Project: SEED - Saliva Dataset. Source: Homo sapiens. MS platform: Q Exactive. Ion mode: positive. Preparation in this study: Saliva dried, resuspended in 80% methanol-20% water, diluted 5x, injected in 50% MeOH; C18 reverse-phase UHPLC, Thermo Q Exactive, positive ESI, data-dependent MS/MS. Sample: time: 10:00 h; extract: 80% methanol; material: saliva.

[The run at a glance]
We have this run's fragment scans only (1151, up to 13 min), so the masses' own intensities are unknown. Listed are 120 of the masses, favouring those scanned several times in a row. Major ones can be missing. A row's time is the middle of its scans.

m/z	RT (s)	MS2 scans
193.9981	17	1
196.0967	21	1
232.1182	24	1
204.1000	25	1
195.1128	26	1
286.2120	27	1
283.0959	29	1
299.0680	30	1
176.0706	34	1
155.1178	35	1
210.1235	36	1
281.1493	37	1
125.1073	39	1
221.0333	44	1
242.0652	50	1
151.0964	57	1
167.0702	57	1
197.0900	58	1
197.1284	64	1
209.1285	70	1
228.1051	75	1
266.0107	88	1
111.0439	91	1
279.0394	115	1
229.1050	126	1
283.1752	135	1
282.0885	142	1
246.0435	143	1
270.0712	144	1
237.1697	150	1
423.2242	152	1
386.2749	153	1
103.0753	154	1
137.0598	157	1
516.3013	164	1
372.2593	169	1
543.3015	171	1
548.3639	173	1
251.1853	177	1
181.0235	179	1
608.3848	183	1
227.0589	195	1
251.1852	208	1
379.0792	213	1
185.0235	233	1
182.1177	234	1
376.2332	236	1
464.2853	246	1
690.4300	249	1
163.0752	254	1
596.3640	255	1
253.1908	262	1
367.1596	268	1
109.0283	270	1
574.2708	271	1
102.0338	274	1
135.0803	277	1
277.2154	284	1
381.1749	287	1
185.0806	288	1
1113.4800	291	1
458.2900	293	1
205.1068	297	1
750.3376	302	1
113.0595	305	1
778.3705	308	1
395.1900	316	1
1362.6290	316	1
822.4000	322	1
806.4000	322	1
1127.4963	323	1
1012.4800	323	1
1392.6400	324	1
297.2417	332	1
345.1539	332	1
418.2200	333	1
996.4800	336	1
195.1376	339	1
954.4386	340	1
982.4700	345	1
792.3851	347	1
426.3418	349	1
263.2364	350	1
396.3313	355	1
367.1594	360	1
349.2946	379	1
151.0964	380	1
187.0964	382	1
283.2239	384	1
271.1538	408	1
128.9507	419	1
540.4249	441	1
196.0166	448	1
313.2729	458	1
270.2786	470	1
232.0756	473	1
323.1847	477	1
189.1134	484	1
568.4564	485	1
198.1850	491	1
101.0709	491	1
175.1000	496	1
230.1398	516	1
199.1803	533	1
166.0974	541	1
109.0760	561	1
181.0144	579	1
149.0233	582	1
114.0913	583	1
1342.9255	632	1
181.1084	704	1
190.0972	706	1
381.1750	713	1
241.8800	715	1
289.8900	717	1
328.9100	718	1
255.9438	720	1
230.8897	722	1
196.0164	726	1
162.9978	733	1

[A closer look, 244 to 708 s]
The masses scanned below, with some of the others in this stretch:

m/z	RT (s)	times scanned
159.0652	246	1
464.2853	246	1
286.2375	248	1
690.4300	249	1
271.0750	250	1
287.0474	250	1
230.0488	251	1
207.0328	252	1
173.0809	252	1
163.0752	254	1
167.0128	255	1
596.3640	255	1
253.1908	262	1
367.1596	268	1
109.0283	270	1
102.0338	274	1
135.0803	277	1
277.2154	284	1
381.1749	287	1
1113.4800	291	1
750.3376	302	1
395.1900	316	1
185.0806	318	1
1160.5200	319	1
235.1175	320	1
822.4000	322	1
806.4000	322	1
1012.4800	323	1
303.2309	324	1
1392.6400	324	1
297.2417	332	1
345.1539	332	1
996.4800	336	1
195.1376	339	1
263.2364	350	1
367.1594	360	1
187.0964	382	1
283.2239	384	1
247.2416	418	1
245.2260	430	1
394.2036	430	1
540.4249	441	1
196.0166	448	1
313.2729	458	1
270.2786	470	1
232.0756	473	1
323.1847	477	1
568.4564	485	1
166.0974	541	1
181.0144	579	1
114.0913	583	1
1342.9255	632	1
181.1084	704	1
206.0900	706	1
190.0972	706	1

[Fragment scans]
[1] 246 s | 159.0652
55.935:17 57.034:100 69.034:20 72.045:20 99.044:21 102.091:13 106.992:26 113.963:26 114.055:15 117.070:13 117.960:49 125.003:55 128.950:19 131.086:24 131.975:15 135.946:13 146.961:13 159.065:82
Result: Composition C7H11O4+; not identified further. This scan alone may not settle the call.

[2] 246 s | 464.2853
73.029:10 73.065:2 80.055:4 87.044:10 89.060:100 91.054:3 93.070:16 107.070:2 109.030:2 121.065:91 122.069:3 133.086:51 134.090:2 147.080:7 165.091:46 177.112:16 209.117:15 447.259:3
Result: Tentatively OCCOCCOCCOCCOCCOCCOCCOCCOc1ccccc1 (C22H38O9, [M+NH4]+). (p = 0.67). Class: Phenol ethers.
Possible structures for C22H38O9 [M+NH4]+ (probability): OCCOCCOCCOCCOCCOCCOCCOCCOc1ccccc1: 0.67; none of these: 0.33
Peak assignments: 73.029 C3H5O2+; 87.044 C4H7O2+; 89.060 C4H9O2+; 93.070 C7H9+; 121.065 C8H9O+; 133.086 C6H13O3+; 147.080 C10H11O+; 165.091 C10H13O2+; 177.112 C8H17O4+; 209.117 C12H17O3+

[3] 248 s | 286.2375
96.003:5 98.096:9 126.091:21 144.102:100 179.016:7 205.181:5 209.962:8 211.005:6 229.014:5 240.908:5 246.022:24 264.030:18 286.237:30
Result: C16H32NO3+; most likely C16H31NO3 as [M+H]+. No structure assigned. This scan alone may not settle the call. (p = 0.78).
Peak assignments: 98.096 C6H12N+; 126.091 C7H12NO+; 144.102 C7H14NO2+; 286.237 precursor

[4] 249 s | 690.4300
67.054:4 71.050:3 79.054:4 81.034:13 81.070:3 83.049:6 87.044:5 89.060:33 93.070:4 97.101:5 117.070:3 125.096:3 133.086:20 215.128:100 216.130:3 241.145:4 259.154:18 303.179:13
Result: C31H64NO15+; most likely C31H60O15 as [M+NH4]+. No structure assigned. (p = 0.94).
Possible structures for C31H60O15 [M+NH4]+ (probability): O=C(O)CCCCCCCC(=O)OCCOCCOCCOCCOCCOCCOCCOCCOCCOCCOCCO (in silico): 0.20; none of these: 0.80
Peak assignments: 79.054 C6H7+; 81.034 C5H5O+; 83.049 C5H7O+; 87.044 C4H7O2+; 89.060 C4H9O2+; 93.070 C7H9+; 97.101 C7H13+; 133.086 C6H13O3+; 215.128 C11H19O4+; 259.154 C13H23O5+; 303.179 C15H27O6+

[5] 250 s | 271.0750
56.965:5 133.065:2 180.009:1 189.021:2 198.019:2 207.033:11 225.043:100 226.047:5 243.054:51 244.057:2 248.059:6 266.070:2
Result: Likely siloxane background ion. (p = 0.95)

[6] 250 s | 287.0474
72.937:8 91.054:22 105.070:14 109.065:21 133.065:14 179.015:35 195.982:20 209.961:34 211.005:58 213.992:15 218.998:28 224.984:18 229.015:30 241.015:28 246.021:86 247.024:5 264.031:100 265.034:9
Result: Likely iron adduct ion: FeC13H15N2O2+. (p = 0.64)

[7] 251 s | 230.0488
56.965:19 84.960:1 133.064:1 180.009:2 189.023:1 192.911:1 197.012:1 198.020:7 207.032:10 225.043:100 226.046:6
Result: Likely siloxane background ion. (p = 0.95)

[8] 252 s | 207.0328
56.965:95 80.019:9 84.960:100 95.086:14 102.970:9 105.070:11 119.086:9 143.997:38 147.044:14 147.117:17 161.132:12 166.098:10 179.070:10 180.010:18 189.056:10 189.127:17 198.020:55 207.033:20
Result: Likely calcium adduct ion: CaC9H11O3+. (p = 0.95)

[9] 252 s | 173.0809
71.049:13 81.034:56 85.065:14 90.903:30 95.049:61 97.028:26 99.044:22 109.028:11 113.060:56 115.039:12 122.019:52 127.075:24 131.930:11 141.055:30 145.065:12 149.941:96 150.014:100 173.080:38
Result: Ion formula probably C8H13O4+. (p = 0.64).
Peak assignments: 71.049 C4H7O+; 81.034 C5H5O+; 85.065 C5H9O+; 95.049 C6H7O+; 97.028 C5H5O2+; 99.044 C5H7O2+; 109.028 C6H5O2+; 113.060 C6H9O2+; 115.039 C5H7O3+; 127.075 C7H11O2+; 141.055 C7H9O3+; 173.080 precursor

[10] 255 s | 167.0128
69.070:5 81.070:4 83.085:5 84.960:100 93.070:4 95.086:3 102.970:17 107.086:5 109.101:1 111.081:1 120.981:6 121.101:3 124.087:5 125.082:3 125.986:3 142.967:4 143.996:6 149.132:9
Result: Likely inorganic or metal-containing ion. (p = 0.80)

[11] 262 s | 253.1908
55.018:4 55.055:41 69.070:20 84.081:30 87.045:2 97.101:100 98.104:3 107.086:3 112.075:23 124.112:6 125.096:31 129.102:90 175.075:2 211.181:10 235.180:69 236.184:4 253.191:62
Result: C14H25N2O2+; most likely C14H24N2O2 as [M+H]+. No structure assigned. (p = 0.70).
Peak assignments: 55.055 C4H7+; 69.070 C5H9+; 84.081 C5H10N+; 97.101 C7H13+; 112.075 C6H10NO+; 124.112 C8H14N+; 125.096 C8H13O+; 129.102 C6H13N2O+; 211.181 C12H23N2O+; 235.180 C14H23N2O+; 253.191 precursor

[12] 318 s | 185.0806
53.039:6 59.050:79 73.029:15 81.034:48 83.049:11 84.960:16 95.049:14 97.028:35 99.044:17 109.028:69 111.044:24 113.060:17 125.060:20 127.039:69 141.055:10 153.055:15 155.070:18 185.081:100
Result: Composition C9H13O4+; not identified further. (p = 0.99).
Peak assignments: 53.039 C4H5+; 59.050 C3H7O+; 73.029 C3H5O2+; 81.034 C5H5O+; 83.049 C5H7O+; 95.049 C6H7O+; 97.028 C5H5O2+; 99.044 C5H7O2+; 109.028 C6H5O2+; 111.044 C6H7O2+; 113.060 C6H9O2+; 125.060 C7H9O2+; 127.039 C6H7O3+; 141.055 C7H9O3+; 153.055 C8H9O3+; 155.070 C8H11O3+; 185.081 precursor

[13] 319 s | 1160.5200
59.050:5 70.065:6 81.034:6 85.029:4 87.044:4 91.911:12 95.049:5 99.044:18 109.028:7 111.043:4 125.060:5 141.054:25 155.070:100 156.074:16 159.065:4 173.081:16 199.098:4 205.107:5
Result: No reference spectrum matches. No confident formula. Small ions: 155.070 C8H11O3+, 141.054 C7H9O3+, 125.060 C7H9O2+, 109.028 C6H5O2+, 99.044 C5H7O2+, 81.034 C5H5O+, 70.065 C4H8N+.

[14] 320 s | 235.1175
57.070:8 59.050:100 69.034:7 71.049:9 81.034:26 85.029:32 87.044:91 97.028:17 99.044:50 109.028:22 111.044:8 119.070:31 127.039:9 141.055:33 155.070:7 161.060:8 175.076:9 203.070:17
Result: Composition C10H19O6+; not identified further. (p = 0.99).
Peak assignments: 57.070 C4H9+; 59.050 C3H7O+; 69.034 C4H5O+; 71.049 C4H7O+; 81.034 C5H5O+; 85.029 C4H5O2+; 87.044 C4H7O2+; 97.028 C5H5O2+; 99.044 C5H7O2+; 109.028 C6H5O2+; 111.044 C6H7O2+; 119.070 C5H11O3+; 127.039 C6H7O3+; 141.055 C7H9O3+; 155.070 C8H11O3+

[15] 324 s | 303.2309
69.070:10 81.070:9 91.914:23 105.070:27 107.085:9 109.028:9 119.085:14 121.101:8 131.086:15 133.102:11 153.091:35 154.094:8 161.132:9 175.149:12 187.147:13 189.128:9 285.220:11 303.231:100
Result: Composition C20H31O2+; not identified further. (p = 0.99).
Peak assignments: 69.070 C5H9+; 81.070 C6H9+; 105.070 C8H9+; 107.085 C8H11+; 109.028 C6H5O2+; 119.085 C9H11+; 121.101 C9H13+; 131.086 C10H11+; 133.102 C10H13+; 153.091 C9H13O2+; 161.132 C12H17+; 187.147 C14H19+; 189.128 C13H17O+; 285.220 C20H29O+; 303.231 precursor

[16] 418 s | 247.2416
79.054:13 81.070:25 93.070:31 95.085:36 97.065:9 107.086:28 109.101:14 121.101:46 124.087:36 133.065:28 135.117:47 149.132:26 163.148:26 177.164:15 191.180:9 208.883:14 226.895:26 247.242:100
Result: Composition C18H31+; not identified further. (p = 1.00).
Peak assignments: 79.054 C6H7+; 81.070 C6H9+; 93.070 C7H9+; 95.085 C7H11+; 107.086 C8H11+; 109.101 C8H13+; 121.101 C9H13+; 135.117 C10H15+; 149.132 C11H17+; 163.148 C12H19+; 177.164 C13H21+; 191.180 C14H23+; 247.242 precursor

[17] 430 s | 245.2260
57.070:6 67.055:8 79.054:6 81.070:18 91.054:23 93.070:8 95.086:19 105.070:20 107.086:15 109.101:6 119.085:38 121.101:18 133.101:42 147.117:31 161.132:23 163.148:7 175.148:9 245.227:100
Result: Composition C18H29+; not identified further. (p = 1.00).
Peak assignments: 57.070 C4H9+; 67.055 C5H7+; 79.054 C6H7+; 81.070 C6H9+; 91.054 C7H7+; 93.070 C7H9+; 95.086 C7H11+; 105.070 C8H9+; 107.086 C8H11+; 109.101 C8H13+; 119.085 C9H11+; 121.101 C9H13+; 133.101 C10H13+; 147.117 C11H15+; 161.132 C12H17+; 163.148 C12H19+; 175.148 C13H19+; 245.227 precursor

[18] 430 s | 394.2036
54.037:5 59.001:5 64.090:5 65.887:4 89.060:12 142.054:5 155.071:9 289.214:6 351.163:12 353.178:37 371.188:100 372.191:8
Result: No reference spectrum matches. No confident formula. Small ions: 155.071 C8H11O3+, 89.060 C4H9O2+.

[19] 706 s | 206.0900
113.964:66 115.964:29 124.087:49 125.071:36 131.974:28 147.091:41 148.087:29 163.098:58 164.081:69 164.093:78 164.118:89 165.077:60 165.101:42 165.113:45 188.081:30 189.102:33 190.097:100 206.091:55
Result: Ion formula probably C8H13N3NaO2+. Another ion of the same compound would help confirm this.

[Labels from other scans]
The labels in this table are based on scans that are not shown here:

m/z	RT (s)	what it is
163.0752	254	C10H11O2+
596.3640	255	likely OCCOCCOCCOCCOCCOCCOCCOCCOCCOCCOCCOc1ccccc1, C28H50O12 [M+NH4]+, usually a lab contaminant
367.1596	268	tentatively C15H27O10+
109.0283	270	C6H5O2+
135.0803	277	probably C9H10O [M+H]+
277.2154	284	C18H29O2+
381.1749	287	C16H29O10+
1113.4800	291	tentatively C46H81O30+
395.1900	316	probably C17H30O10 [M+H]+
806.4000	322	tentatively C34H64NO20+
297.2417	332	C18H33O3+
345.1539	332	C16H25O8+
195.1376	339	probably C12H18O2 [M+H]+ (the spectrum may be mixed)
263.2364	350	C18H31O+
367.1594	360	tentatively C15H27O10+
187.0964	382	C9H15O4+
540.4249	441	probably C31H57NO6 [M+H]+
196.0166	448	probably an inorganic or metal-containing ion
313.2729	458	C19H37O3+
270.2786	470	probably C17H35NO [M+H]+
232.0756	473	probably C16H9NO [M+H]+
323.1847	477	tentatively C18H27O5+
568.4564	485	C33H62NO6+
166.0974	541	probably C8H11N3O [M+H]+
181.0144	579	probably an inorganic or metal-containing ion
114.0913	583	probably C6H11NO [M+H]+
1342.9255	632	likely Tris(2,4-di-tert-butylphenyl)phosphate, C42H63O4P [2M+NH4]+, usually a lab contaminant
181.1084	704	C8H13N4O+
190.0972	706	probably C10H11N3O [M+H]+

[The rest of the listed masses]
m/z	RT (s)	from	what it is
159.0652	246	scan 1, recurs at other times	probably C7H11O4+ (perhaps background, or a peak's tail)
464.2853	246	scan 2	tentatively OCCOCCOCCOCCOCCOCCOCCOCCOc1ccccc1, C22H38O9 [M+NH4]+, usually a lab contaminant
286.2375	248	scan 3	probably C16H31NO3 [M+H]+
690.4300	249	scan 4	probably C31H60O15 [M+NH4]+
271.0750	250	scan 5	probably a siloxane background ion
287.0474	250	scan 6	probably an iron adduct ion
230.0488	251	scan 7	probably a siloxane background ion
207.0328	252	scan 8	probably a calcium adduct ion
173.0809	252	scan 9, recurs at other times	tentatively C8H13O4+ (perhaps background, or a peak's tail)
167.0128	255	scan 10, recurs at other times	probably an inorganic or metal-containing ion (perhaps background, or a peak's tail)
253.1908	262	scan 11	probably C14H24N2O2 [M+H]+
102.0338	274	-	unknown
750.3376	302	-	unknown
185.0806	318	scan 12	C9H13O4+
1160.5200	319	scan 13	unknown
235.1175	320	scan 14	C10H19O6+
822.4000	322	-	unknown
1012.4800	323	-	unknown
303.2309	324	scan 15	C20H31O2+
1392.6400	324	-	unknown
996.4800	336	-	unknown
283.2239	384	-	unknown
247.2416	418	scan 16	C18H31+
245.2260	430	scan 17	C18H29+
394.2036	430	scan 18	unknown
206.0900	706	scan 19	tentatively C8H13N3NaO2+